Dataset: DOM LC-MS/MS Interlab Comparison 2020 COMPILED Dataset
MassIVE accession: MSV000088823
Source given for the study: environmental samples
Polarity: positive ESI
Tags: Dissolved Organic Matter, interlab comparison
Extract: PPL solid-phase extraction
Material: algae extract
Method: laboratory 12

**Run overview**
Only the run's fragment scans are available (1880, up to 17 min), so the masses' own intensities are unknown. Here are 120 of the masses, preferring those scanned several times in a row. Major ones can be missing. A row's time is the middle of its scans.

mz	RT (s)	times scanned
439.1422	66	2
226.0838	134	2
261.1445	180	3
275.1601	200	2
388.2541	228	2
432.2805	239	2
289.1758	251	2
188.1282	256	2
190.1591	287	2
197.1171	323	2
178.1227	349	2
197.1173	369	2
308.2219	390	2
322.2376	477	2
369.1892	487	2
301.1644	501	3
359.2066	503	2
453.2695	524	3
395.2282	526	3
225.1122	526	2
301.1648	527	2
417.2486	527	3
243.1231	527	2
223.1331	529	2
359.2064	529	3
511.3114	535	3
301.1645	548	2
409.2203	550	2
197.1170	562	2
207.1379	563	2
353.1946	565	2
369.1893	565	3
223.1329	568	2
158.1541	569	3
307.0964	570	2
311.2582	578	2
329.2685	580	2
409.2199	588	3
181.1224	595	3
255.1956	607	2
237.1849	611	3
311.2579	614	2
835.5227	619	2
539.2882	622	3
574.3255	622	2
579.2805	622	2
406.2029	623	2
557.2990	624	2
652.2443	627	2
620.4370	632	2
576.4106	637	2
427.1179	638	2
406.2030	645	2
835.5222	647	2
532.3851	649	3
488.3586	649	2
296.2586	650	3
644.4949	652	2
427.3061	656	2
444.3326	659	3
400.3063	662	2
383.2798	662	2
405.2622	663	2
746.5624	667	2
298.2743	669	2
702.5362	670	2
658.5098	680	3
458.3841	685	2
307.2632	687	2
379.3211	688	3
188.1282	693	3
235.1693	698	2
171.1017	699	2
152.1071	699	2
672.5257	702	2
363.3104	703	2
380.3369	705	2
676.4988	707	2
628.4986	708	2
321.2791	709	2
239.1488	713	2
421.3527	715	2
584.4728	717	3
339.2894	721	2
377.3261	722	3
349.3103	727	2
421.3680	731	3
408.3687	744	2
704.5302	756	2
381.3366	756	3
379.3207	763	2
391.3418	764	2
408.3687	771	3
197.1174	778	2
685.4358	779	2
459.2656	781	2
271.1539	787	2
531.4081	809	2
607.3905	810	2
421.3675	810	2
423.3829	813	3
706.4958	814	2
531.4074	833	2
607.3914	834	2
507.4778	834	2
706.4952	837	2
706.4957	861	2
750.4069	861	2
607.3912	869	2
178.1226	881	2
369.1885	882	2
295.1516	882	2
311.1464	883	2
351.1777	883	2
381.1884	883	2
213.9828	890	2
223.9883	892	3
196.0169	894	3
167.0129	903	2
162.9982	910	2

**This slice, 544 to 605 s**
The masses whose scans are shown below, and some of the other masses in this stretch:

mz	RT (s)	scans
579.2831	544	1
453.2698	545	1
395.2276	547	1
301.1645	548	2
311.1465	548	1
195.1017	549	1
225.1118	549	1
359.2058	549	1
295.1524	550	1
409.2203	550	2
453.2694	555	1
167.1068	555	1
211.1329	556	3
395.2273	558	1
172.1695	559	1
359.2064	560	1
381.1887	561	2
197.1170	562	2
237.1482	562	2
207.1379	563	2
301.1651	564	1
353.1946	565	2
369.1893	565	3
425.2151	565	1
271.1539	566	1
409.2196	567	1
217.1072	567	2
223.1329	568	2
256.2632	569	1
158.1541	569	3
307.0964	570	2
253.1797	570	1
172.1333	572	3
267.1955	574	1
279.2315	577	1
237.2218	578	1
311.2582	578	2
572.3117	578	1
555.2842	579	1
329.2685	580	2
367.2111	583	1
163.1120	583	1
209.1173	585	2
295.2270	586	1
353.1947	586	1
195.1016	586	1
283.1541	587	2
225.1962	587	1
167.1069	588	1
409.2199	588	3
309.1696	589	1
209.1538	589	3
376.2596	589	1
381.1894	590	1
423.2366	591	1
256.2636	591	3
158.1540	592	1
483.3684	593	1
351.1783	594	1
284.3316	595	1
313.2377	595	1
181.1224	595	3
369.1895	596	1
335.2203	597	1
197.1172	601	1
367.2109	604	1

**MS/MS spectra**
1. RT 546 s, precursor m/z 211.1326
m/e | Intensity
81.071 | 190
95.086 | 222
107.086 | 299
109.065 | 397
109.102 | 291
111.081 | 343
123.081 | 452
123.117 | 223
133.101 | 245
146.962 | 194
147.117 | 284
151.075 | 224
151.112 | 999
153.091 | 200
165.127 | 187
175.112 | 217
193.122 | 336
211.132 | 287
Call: Ion C12H19O3+, likely [M+H]+ of C12H18O3; structure open.
Peaks:
m/z 211.132 C12H19O3+ (precursor)
m/z 193.122 C12H17O2+ (loss of H2O)
m/z 175.112 C12H15O+ (loss of 2 H2O)
m/z 165.127 C11H17O+ (loss of CH2O2)
m/z 153.091 C9H13O2+ (loss of C3H6O)
m/z 151.112 C10H15O+ (loss of C2H4O2)
m/z 151.075 C9H11O2+ (loss of C3H8O)
m/z 147.117 C11H15+ (loss of CH2O2 + H2O)
m/z 111.081 C7H11O+
m/z 109.102 C8H13+
m/z 109.065 C7H9O+
m/z 107.086 C8H11+
m/z 95.086 C7H11+
m/z 81.071 C6H9+
Ranked candidates for C12H18O3 [M+H]+:
Jasmonic acid, CCC=CCC1C(=O)CCC1CC(=O)O, p=0.12
not listed, p=0.88

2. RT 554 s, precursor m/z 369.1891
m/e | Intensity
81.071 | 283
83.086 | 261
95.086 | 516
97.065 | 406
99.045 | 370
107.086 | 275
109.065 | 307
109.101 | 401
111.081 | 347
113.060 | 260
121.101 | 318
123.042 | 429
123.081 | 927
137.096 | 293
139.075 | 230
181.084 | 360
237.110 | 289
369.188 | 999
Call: By mass alone: 109.101 C8H13+, 107.086 C8H11+, 99.045 C5H7O2+, 97.065 C6H9O+, 95.086 C7H11+, 83.086 C6H11+, 81.071 C6H9+. Formula candidates: C17H30NaO7+, score 0.15. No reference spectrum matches.

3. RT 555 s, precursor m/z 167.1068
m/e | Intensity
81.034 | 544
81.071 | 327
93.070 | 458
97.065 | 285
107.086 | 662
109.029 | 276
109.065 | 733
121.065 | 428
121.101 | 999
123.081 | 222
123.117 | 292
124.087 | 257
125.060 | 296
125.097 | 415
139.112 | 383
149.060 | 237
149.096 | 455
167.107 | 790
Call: Ion formula C10H15O2+; adduct and structure open.
Peaks:
m/z 167.107 C10H15O2+ (precursor)
m/z 149.096 C10H13O+ (loss of H2O)
m/z 139.112 C9H15O+ (loss of CO)
m/z 125.060 C7H9O2+ (loss of C3H6)
m/z 121.065 C8H9O+ (loss of C2H6O)
m/z 109.065 C7H9O+ (loss of C3H6O)
m/z 109.029 C6H5O2+ (loss of C4H10)
m/z 107.086 C8H11+ (loss of C2H4O2)
m/z 97.065 C6H9O+ (loss of C4H6O)
m/z 93.070 C7H9+ (loss of C3H6O2)
m/z 81.071 C6H9+ (loss of C4H6O2)
m/z 81.034 C5H5O+ (loss of C5H10O)

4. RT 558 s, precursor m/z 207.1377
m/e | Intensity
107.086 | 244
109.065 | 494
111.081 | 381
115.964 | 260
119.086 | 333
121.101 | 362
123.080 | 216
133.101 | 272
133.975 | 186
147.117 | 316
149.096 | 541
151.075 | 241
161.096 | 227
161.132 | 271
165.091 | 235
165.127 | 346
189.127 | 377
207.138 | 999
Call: Ion formula C13H19O2+; adduct and structure open.
Peaks:
m/z 207.138 C13H19O2+ (precursor)
m/z 189.127 C13H17O+ (loss of H2O)
m/z 165.127 C11H17O+ (loss of C2H2O)
m/z 165.091 C10H13O2+ (loss of C3H6)
m/z 161.132 C12H17+ (loss of CH2O2)
m/z 151.075 C9H11O2+ (loss of C4H8)
m/z 149.096 C10H13O+ (loss of C3H6O)
m/z 147.117 C11H15+ (loss of C2H4O2)
m/z 119.086 C9H11+ (loss of C4H8O2)
m/z 111.081 C7H11O+ (loss of C6H8O)
m/z 109.065 C7H9O+ (loss of C6H10O)
m/z 107.086 C8H11+
Ranked candidates for C13H18O2 [M+H]+:
4-Oxo-b-ionone, CC(=O)C=CC1=C(C)C(=O)CCC1(C)C, p=0.06
CC1=CCC2(O1)C(C)=CC(=O)CC2(C)C, p=0.04
3,5,5-trimethyl-4-[(E)-3-oxobut-1-enyl]cyclohex-3-en-1-one, CC(=O)C=CC1=C(C)CC(=O)CC1(C)C, p=0.04
not listed, p=0.86

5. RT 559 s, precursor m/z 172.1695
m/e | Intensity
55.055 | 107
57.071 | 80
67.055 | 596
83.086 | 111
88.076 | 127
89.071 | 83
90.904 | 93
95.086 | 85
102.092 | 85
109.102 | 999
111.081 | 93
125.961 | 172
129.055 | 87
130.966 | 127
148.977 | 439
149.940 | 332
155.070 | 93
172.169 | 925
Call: Ion C10H22NO+, likely [M+H]+ of C10H21NO; structure open.
Peaks:
m/z 172.169 C10H22NO+ (precursor)
m/z 109.102 C8H13+
m/z 102.092 C5H12NO+ (loss of C5H10)
m/z 95.086 C7H11+
m/z 88.076 C4H10NO+ (loss of C6H12)
m/z 83.086 C6H11+ (loss of C4H11NO)
m/z 67.055 C5H7+
m/z 57.071 C4H9+
m/z 55.055 C4H7+

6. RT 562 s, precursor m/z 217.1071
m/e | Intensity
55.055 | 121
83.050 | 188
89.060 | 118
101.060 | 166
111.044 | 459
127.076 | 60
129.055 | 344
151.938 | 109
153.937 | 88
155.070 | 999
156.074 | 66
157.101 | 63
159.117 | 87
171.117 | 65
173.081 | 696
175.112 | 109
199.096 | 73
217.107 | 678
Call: Tentatively Lactone G (AA-DEG), O=C1CCCCC(=O)OCCOCCO1 or a related isomer (C10H16O5, [M+H]+).
Peaks:
m/z 217.107 C10H17O5+ (precursor)
m/z 199.096 C10H15O4+ (loss of H2O)
m/z 173.081 C8H13O4+ (loss of C2H4O)
m/z 155.070 C8H11O3+ (loss of C2H6O2)
m/z 129.055 C6H9O3+ (loss of C4H8O2)
m/z 127.076 C7H11O2+ (loss of C3H6O3)
m/z 111.044 C6H7O2+
m/z 101.060 C5H9O2+
m/z 89.060 C4H9O2+
m/z 83.050 C5H7O+
m/z 55.055 C4H7+
Ranked candidates for C10H16O5 [M+H]+:
Lactone G (AA-DEG), O=C1CCCCC(=O)OCCOCCO1, p=0.40
not listed, p=0.60

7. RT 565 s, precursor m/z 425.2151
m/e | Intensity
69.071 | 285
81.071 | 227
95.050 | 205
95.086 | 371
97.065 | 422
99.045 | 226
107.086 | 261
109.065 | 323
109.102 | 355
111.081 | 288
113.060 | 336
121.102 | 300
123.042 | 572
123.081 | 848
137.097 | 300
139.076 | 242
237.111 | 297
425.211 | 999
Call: By mass alone: 111.081 C7H11O+, 109.102 C8H13+, 109.065 C7H9O+, 107.086 C8H11+, 99.045 C5H7O2+, 95.086 C7H11+, 95.050 C6H7O+, 81.071 C6H9+, 69.071 C5H9+. Formula candidates: C20H34NaO8+, score 0.14. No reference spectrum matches.

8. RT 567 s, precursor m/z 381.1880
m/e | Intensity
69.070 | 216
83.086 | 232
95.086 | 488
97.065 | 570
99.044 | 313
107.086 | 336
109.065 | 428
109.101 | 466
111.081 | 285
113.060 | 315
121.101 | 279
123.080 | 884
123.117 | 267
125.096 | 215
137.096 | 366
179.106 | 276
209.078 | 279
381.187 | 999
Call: Ion C18H30NaO7+, likely [M+Na]+ of C18H30O7; structure open.
Peaks:
m/z 381.187 C18H30NaO7+ (precursor)
m/z 209.078 C9H14NaO4+
m/z 179.106 C9H16NaO2+
m/z 113.060 C6H9O2+
m/z 111.081 C7H11O+
m/z 109.101 C8H13+
m/z 109.065 C7H9O+
m/z 107.086 C8H11+
m/z 99.044 C5H7O2+
m/z 97.065 C6H9O+
m/z 95.086 C7H11+
m/z 83.086 C6H11+
m/z 69.070 C5H9+

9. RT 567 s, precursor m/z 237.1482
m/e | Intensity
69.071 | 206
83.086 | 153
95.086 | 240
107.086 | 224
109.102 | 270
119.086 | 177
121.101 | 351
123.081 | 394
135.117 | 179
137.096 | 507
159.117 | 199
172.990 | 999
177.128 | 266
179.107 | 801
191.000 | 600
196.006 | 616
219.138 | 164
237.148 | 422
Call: Ion C14H21O3+, likely [M+H]+ of C14H20O3; structure open.
Peaks:
m/z 237.148 C14H21O3+ (precursor)
m/z 219.138 C14H19O2+ (loss of H2O)
m/z 179.107 C11H15O2+ (loss of C3H6O)
m/z 177.128 C12H17O+ (loss of C2H4O2)
m/z 159.117 C12H15+ (loss of C2H6O3)
m/z 119.086 C9H11+
m/z 109.102 C8H13+
m/z 107.086 C8H11+
m/z 95.086 C7H11+
m/z 83.086 C6H11+
m/z 69.071 C5H9+

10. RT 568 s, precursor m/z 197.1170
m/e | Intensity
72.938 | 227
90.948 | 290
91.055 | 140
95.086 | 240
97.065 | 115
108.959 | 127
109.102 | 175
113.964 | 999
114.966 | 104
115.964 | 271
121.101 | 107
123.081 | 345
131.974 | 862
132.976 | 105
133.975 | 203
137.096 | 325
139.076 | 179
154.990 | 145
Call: Ion formula C11H17O3+; adduct and structure open. Some main peaks are unassigned, so the spectrum may be mixed.

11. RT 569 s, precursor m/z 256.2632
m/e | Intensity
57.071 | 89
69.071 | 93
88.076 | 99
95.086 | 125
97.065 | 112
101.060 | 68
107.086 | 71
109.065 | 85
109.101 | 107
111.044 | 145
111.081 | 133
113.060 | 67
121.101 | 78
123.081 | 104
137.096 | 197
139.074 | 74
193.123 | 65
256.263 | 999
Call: Ion C16H34NO+, likely [M+H]+ of C16H33NO; structure open.

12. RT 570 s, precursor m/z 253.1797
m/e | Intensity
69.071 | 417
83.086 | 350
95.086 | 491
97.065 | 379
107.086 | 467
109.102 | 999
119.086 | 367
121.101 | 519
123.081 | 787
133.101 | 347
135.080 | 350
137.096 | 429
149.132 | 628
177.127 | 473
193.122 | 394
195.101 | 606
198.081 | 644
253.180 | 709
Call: Ion formula C15H25O3+; adduct and structure open.
Peaks:
m/z 253.180 C15H25O3+ (precursor)
m/z 195.101 C11H15O3+ (loss of C4H10)
m/z 193.122 C12H17O2+ (loss of C3H8O)
m/z 177.127 C12H17O+ (loss of C3H8O2)
m/z 149.132 C11H17+
m/z 135.080 C9H11O+
m/z 119.086 C9H11+
m/z 109.102 C8H13+
m/z 107.086 C8H11+
m/z 97.065 C6H9O+
m/z 95.086 C7H11+
m/z 83.086 C6H11+
m/z 69.071 C5H9+

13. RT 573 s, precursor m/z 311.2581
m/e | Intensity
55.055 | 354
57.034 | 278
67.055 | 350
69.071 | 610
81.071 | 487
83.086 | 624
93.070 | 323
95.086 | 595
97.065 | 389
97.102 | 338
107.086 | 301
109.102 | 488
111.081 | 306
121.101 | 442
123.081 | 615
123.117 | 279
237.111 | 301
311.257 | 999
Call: Ion formula C19H35O3+; adduct and structure open.
Peaks:
m/z 311.257 C19H35O3+ (precursor)
m/z 111.081 C7H11O+
m/z 109.102 C8H13+
m/z 107.086 C8H11+
m/z 97.102 C7H13+
m/z 97.065 C6H9O+
m/z 95.086 C7H11+
m/z 93.070 C7H9+
m/z 83.086 C6H11+
m/z 81.071 C6H9+
m/z 69.071 C5H9+
m/z 67.055 C5H7+
m/z 57.034 C3H5O+
m/z 55.055 C4H7+

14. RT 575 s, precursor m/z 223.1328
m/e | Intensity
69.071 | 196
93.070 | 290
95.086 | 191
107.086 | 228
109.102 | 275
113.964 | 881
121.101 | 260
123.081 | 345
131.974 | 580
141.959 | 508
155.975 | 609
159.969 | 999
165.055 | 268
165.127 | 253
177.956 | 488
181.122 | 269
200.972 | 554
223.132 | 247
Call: Ion C13H19O3+, likely [M+H]+ of C13H18O3; structure open. Some main peaks are unassigned, so the spectrum may be mixed.

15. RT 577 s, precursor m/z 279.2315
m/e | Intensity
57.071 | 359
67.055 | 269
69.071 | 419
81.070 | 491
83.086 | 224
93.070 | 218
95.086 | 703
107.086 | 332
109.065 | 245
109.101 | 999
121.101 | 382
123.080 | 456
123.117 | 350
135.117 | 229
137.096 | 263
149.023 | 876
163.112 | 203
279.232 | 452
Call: Ion formula C18H31O2+; adduct and structure open.
Peaks:
m/z 279.232 C18H31O2+ (precursor)
m/z 163.112 C11H15O+
m/z 109.101 C8H13+
m/z 109.065 C7H9O+
m/z 107.086 C8H11+
m/z 95.086 C7H11+
m/z 93.070 C7H9+
m/z 83.086 C6H11+
m/z 81.070 C6H9+
m/z 69.071 C5H9+
m/z 67.055 C5H7+
m/z 57.071 C4H9+

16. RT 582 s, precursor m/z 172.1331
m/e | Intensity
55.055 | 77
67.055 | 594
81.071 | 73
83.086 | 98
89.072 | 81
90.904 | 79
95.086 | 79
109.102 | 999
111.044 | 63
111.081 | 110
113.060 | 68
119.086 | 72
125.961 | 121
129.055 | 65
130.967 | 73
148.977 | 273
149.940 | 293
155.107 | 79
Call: Ion C9H18NO2+, likely [M+NH4]+ of C9H14O2; structure open.
Peaks:
m/z 155.107 C9H15O2+ (loss of NH3)
m/z 119.086 C9H11+ (loss of 2 H2O + NH3)
m/z 113.060 C6H9O2+ (loss of C3H9N)
m/z 111.081 C7H11O+ (loss of C2H7NO)
m/z 109.102 C8H13+ (loss of CH5NO2)
m/z 95.086 C7H11+ (loss of C2H7NO2)
m/z 83.086 C6H11+ (loss of C3H7NO2)
m/z 81.071 C6H9+ (loss of C3H9NO2)
m/z 67.055 C5H7+
m/z 55.055 C4H7+

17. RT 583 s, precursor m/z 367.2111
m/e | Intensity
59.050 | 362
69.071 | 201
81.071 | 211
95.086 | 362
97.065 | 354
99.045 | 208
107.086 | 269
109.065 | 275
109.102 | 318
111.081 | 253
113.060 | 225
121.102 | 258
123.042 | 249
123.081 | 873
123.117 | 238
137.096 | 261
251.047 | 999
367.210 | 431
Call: Ion formula probably C20H31O6+. A better scan would help confirm this.
Peaks:
m/z 367.210 C20H31O6+ (precursor)
m/z 113.060 C6H9O2+
m/z 111.081 C7H11O+
m/z 109.102 C8H13+
m/z 109.065 C7H9O+
m/z 107.086 C8H11+
m/z 99.045 C5H7O2+
m/z 97.065 C6H9O+
m/z 95.086 C7H11+
m/z 81.071 C6H9+
m/z 69.071 C5H9+
m/z 59.050 C3H7O+

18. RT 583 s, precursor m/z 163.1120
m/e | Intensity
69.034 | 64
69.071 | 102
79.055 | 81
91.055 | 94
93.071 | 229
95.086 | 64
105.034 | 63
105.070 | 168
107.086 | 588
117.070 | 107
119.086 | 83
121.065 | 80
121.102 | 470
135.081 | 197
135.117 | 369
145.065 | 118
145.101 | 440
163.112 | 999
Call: Ion formula C11H15O+; adduct and structure open.
Peaks:
m/z 163.112 C11H15O+ (precursor)
m/z 145.101 C11H13+ (loss of H2O)
m/z 135.081 C9H11O+ (loss of C2H4)
m/z 121.065 C8H9O+ (loss of C3H6)
m/z 119.086 C9H11+ (loss of C2H4O)
m/z 117.070 C9H9+ (loss of C2H6O)
m/z 107.086 C8H11+ (loss of C3H4O)
m/z 105.070 C8H9+ (loss of C3H6O)
m/z 105.034 C7H5O+ (loss of C4H10)
m/z 95.086 C7H11+ (loss of C4H4O)
m/z 93.071 C7H9+ (loss of C4H6O)
m/z 91.055 C7H7+ (loss of C4H8O)
m/z 79.055 C6H7+ (loss of C5H8O)
m/z 69.071 C5H9+ (loss of C6H6O)
m/z 69.034 C4H5O+ (loss of C7H10)

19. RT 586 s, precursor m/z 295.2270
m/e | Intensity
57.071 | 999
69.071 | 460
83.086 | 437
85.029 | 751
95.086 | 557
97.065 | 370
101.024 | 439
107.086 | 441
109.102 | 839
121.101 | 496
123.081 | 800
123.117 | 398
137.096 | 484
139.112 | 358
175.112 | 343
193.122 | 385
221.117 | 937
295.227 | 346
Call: Ion formula C18H31O3+; adduct and structure open.
Peaks:
m/z 295.227 C18H31O3+ (precursor)
m/z 193.122 C12H17O2+
m/z 139.112 C9H15O+
m/z 109.102 C8H13+
m/z 107.086 C8H11+
m/z 101.024 C4H5O3+
m/z 97.065 C6H9O+
m/z 95.086 C7H11+
m/z 85.029 C4H5O2+
m/z 83.086 C6H11+
m/z 69.071 C5H9+
m/z 57.071 C4H9+

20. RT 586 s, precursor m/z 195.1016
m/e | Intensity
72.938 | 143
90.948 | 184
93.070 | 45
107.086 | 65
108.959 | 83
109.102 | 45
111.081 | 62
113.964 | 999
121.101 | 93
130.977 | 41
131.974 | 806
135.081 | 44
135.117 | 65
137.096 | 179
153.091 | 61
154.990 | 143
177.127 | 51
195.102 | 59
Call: Ion C11H15O3+, likely [M+H]+ of C11H14O3; structure open. Some main peaks are unassigned, so the spectrum may be mixed.

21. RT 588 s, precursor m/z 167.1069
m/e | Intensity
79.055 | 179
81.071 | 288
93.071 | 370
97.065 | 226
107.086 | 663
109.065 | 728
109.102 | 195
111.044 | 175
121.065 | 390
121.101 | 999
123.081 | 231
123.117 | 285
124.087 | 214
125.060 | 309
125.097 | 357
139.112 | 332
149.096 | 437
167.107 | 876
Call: Ion formula C10H15O2+; adduct and structure open.
Peaks:
m/z 167.107 C10H15O2+ (precursor)
m/z 149.096 C10H13O+ (loss of H2O)
m/z 139.112 C9H15O+ (loss of CO)
m/z 125.060 C7H9O2+ (loss of C3H6)
m/z 121.065 C8H9O+ (loss of C2H6O)
m/z 111.044 C6H7O2+ (loss of C4H8)
m/z 109.102 C8H13+ (loss of C2H2O2)
m/z 109.065 C7H9O+ (loss of C3H6O)
m/z 107.086 C8H11+ (loss of C2H4O2)
m/z 97.065 C6H9O+ (loss of C4H6O)
m/z 93.071 C7H9+ (loss of C3H6O2)
m/z 81.071 C6H9+ (loss of C4H6O2)
m/z 79.055 C6H7+ (loss of C4H8O2)

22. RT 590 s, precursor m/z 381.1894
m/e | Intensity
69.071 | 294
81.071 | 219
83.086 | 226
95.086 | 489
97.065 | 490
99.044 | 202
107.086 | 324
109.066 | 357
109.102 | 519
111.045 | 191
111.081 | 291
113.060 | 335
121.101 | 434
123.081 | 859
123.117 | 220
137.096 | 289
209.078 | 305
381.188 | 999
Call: Ion C18H30NaO7+, likely [M+Na]+ of C18H30O7; structure open.
Peaks:
m/z 381.188 C18H30NaO7+ (precursor)
m/z 209.078 C9H14NaO4+
m/z 113.060 C6H9O2+
m/z 111.081 C7H11O+
m/z 111.045 C6H7O2+
m/z 109.102 C8H13+
m/z 109.066 C7H9O+
m/z 107.086 C8H11+
m/z 99.044 C5H7O2+
m/z 97.065 C6H9O+
m/z 95.086 C7H11+
m/z 83.086 C6H11+
m/z 81.071 C6H9+
m/z 69.071 C5H9+

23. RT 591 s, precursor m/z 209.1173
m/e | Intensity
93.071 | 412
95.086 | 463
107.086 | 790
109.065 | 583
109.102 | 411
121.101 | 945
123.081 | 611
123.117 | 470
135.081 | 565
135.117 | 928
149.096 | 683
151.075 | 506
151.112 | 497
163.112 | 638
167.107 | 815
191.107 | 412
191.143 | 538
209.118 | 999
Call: Ion formula C12H17O3+; adduct and structure open.
Peaks:
m/z 209.118 C12H17O3+ (precursor)
m/z 191.107 C12H15O2+ (loss of H2O)
m/z 167.107 C10H15O2+ (loss of C2H2O)
m/z 163.112 C11H15O+ (loss of CH2O2)
m/z 151.112 C10H15O+ (loss of C2H2O2)
m/z 151.075 C9H11O2+ (loss of C3H6O)
m/z 149.096 C10H13O+ (loss of C2H4O2)
m/z 135.081 C9H11O+ (loss of C3H6O2)
m/z 109.102 C8H13+
m/z 109.065 C7H9O+
m/z 107.086 C8H11+
m/z 95.086 C7H11+
m/z 93.071 C7H9+

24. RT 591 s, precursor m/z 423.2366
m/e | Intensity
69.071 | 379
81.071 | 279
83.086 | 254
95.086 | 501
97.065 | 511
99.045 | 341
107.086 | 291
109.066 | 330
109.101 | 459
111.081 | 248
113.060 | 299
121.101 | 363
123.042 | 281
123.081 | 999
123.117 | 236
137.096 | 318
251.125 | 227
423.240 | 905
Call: By mass alone: 109.101 C8H13+, 109.066 C7H9O+, 107.086 C8H11+, 99.045 C5H7O2+, 97.065 C6H9O+, 95.086 C7H11+, 83.086 C6H11+, 81.071 C6H9+, 69.071 C5H9+. Formula candidates: C21H36NaO7+, score 0.09. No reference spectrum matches.

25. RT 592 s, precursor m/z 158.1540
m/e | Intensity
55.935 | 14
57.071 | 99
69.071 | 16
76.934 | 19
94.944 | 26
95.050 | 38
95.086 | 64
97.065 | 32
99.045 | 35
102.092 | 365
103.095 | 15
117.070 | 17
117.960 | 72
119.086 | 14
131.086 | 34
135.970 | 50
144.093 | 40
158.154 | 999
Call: Ion formula C9H20NO+; adduct and structure open. A better scan would help confirm this.
Peaks:
m/z 158.154 C9H20NO+ (precursor)
m/z 102.092 C5H12NO+ (loss of C4H8)
m/z 95.086 C7H11+
m/z 69.071 C5H9+ (loss of C4H11NO)
m/z 57.071 C4H9+

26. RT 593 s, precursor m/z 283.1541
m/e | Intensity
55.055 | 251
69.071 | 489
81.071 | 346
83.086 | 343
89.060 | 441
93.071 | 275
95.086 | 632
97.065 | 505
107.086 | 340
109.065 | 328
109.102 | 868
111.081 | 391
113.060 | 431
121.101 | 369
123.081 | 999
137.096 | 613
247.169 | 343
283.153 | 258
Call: Ion C15H23O5+, likely [M+H]+ of C15H22O5; structure open.
Peaks:
m/z 283.153 C15H23O5+ (precursor)
m/z 113.060 C6H9O2+
m/z 111.081 C7H11O+
m/z 109.102 C8H13+
m/z 109.065 C7H9O+
m/z 107.086 C8H11+
m/z 97.065 C6H9O+
m/z 95.086 C7H11+
m/z 93.071 C7H9+
m/z 89.060 C4H9O2+
m/z 83.086 C6H11+
m/z 81.071 C6H9+
m/z 69.071 C5H9+
m/z 55.055 C4H7+
Ranked candidates for C15H22O5 [M+H]+:
artemisinin, CC1CCC2C(C)C(=O)OC3OC4(C)CCC1C32OO4, p=0.21
CC(C=CC1(O)C2(C)COC1(C)CC(O)C2)=CC(=O)O, p=0.09
CC1CCC23OOC(C)(O2)C2OC3(C1)C(C)C(=O)C2C, p=0.05
not listed, p=0.65

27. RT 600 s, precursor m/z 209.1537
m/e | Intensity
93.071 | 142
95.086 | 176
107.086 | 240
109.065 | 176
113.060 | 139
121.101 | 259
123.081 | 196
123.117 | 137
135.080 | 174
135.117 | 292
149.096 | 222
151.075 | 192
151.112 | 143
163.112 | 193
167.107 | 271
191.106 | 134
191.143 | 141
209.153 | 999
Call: Ion formula C13H21O2+; adduct and structure open.
Peaks:
m/z 209.153 C13H21O2+ (precursor)
m/z 191.143 C13H19O+ (loss of H2O)
m/z 167.107 C10H15O2+ (loss of C3H6)
m/z 163.112 C11H15O+ (loss of C2H6O)
m/z 151.112 C10H15O+ (loss of C3H6O)
m/z 151.075 C9H11O2+ (loss of C4H10)
m/z 149.096 C10H13O+ (loss of C3H8O)
m/z 135.080 C9H11O+ (loss of C4H10O)
m/z 113.060 C6H9O2+ (loss of C7H12)
m/z 109.065 C7H9O+
m/z 107.086 C8H11+
m/z 95.086 C7H11+
m/z 93.071 C7H9+

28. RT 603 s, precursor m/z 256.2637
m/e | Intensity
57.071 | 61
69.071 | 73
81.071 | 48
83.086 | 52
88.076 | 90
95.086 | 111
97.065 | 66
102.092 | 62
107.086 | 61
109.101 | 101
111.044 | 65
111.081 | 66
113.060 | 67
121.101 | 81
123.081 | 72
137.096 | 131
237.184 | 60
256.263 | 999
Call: Ion C16H34NO+, likely [M+H]+ of C16H33NO; structure open.
Peaks:
m/z 256.263 C16H34NO+ (precursor)
m/z 111.081 C7H11O+
m/z 109.101 C8H13+
m/z 107.086 C8H11+
m/z 102.092 C5H12NO+
m/z 97.065 C6H9O+
m/z 95.086 C7H11+
m/z 88.076 C4H10NO+
m/z 83.086 C6H11+
m/z 81.071 C6H9+
m/z 69.071 C5H9+
m/z 57.071 C4H9+
Ranked candidates for C16H33NO [M+H]+:
Palmitamide, CCCCCCCCCCCCCCCC(N)=O, p=0.10
not listed, p=0.90

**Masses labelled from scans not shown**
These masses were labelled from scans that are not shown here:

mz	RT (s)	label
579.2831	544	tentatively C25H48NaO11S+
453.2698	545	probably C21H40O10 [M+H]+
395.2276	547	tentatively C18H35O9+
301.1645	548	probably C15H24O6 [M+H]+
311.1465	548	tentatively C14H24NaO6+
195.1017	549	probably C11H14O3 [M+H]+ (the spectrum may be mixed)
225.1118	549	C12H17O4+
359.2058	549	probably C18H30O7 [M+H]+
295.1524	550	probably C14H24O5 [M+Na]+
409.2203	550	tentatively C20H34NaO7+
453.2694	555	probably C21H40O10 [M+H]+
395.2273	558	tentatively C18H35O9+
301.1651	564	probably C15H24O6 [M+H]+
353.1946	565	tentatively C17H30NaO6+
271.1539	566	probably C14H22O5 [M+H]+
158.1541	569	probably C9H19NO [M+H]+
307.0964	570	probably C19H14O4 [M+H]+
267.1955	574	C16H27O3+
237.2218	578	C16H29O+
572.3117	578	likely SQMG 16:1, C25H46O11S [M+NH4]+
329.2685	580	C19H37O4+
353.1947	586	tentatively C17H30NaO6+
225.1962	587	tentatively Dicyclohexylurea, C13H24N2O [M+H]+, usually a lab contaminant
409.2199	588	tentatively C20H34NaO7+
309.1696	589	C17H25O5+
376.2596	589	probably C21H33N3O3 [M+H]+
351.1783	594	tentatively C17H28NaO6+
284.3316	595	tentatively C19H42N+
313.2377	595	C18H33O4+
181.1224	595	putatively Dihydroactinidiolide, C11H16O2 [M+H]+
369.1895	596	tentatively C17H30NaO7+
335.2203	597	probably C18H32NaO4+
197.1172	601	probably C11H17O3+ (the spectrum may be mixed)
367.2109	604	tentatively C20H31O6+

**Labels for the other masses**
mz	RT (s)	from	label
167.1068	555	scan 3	C10H15O2+
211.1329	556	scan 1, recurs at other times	probably C12H18O3 [M+H]+ (perhaps background, or a peak's tail)
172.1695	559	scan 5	probably C10H21NO [M+H]+
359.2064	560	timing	probably [M+H]+ of the molecule that gives 381.1887 (C18H30O7)
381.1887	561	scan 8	probably C18H30O7 [M+Na]+
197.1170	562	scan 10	probably C11H17O3+ (the spectrum may be mixed)
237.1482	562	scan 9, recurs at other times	probably C14H20O3 [M+H]+ (perhaps background, or a peak's tail)
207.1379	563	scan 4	C13H19O2+
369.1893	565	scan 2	unassigned
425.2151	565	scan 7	unassigned
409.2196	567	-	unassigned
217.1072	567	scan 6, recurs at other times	tentatively Lactone G (AA-DEG) or an isomer, C10H16O5 [M+H]+, usually a lab contaminant (perhaps background, or a peak's tail)
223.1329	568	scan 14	probably C13H18O3 [M+H]+ (the spectrum may be mixed)
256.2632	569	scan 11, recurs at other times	probably C16H33NO [M+H]+ (perhaps background, or a peak's tail)
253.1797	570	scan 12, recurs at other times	C15H25O3+ (perhaps background, or a peak's tail)
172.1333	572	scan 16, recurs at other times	probably C9H14O2 [M+NH4]+ (perhaps background, or a peak's tail)
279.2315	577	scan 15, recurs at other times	C18H31O2+ (perhaps background, or a peak's tail)
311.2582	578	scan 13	C19H35O3+
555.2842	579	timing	probably [M+H]+ of the molecule that gives 572.3117 (likely SQMG 16:1)
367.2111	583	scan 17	tentatively C20H31O6+
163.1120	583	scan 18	C11H15O+
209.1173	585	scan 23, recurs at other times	C12H17O3+ (perhaps background, or a peak's tail)
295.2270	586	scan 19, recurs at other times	C18H31O3+ (perhaps background, or a peak's tail)
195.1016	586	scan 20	probably C11H14O3 [M+H]+ (the spectrum may be mixed)
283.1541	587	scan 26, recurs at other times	probably C15H22O5 [M+H]+ (perhaps background, or a peak's tail)
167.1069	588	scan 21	C10H15O2+
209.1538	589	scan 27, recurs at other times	C13H21O2+ (perhaps background, or a peak's tail)
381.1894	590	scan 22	probably C18H30O7 [M+Na]+
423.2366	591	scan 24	unassigned
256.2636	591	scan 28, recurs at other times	probably C16H33NO [M+H]+ (perhaps background, or a peak's tail)
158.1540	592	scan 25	probably C9H20NO+
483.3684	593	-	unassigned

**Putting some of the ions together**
- At 561 s, 2 masses probably come from one molecule, C18H30O7: 381.1887 [M+Na]+ and 359.2064 [M+H]+.
- At 578 s, 2 masses probably come from one molecule, likely SQMG 16:1 (C25H46O11S): 572.3117 [M+NH4]+ and 555.2842 [M+H]+.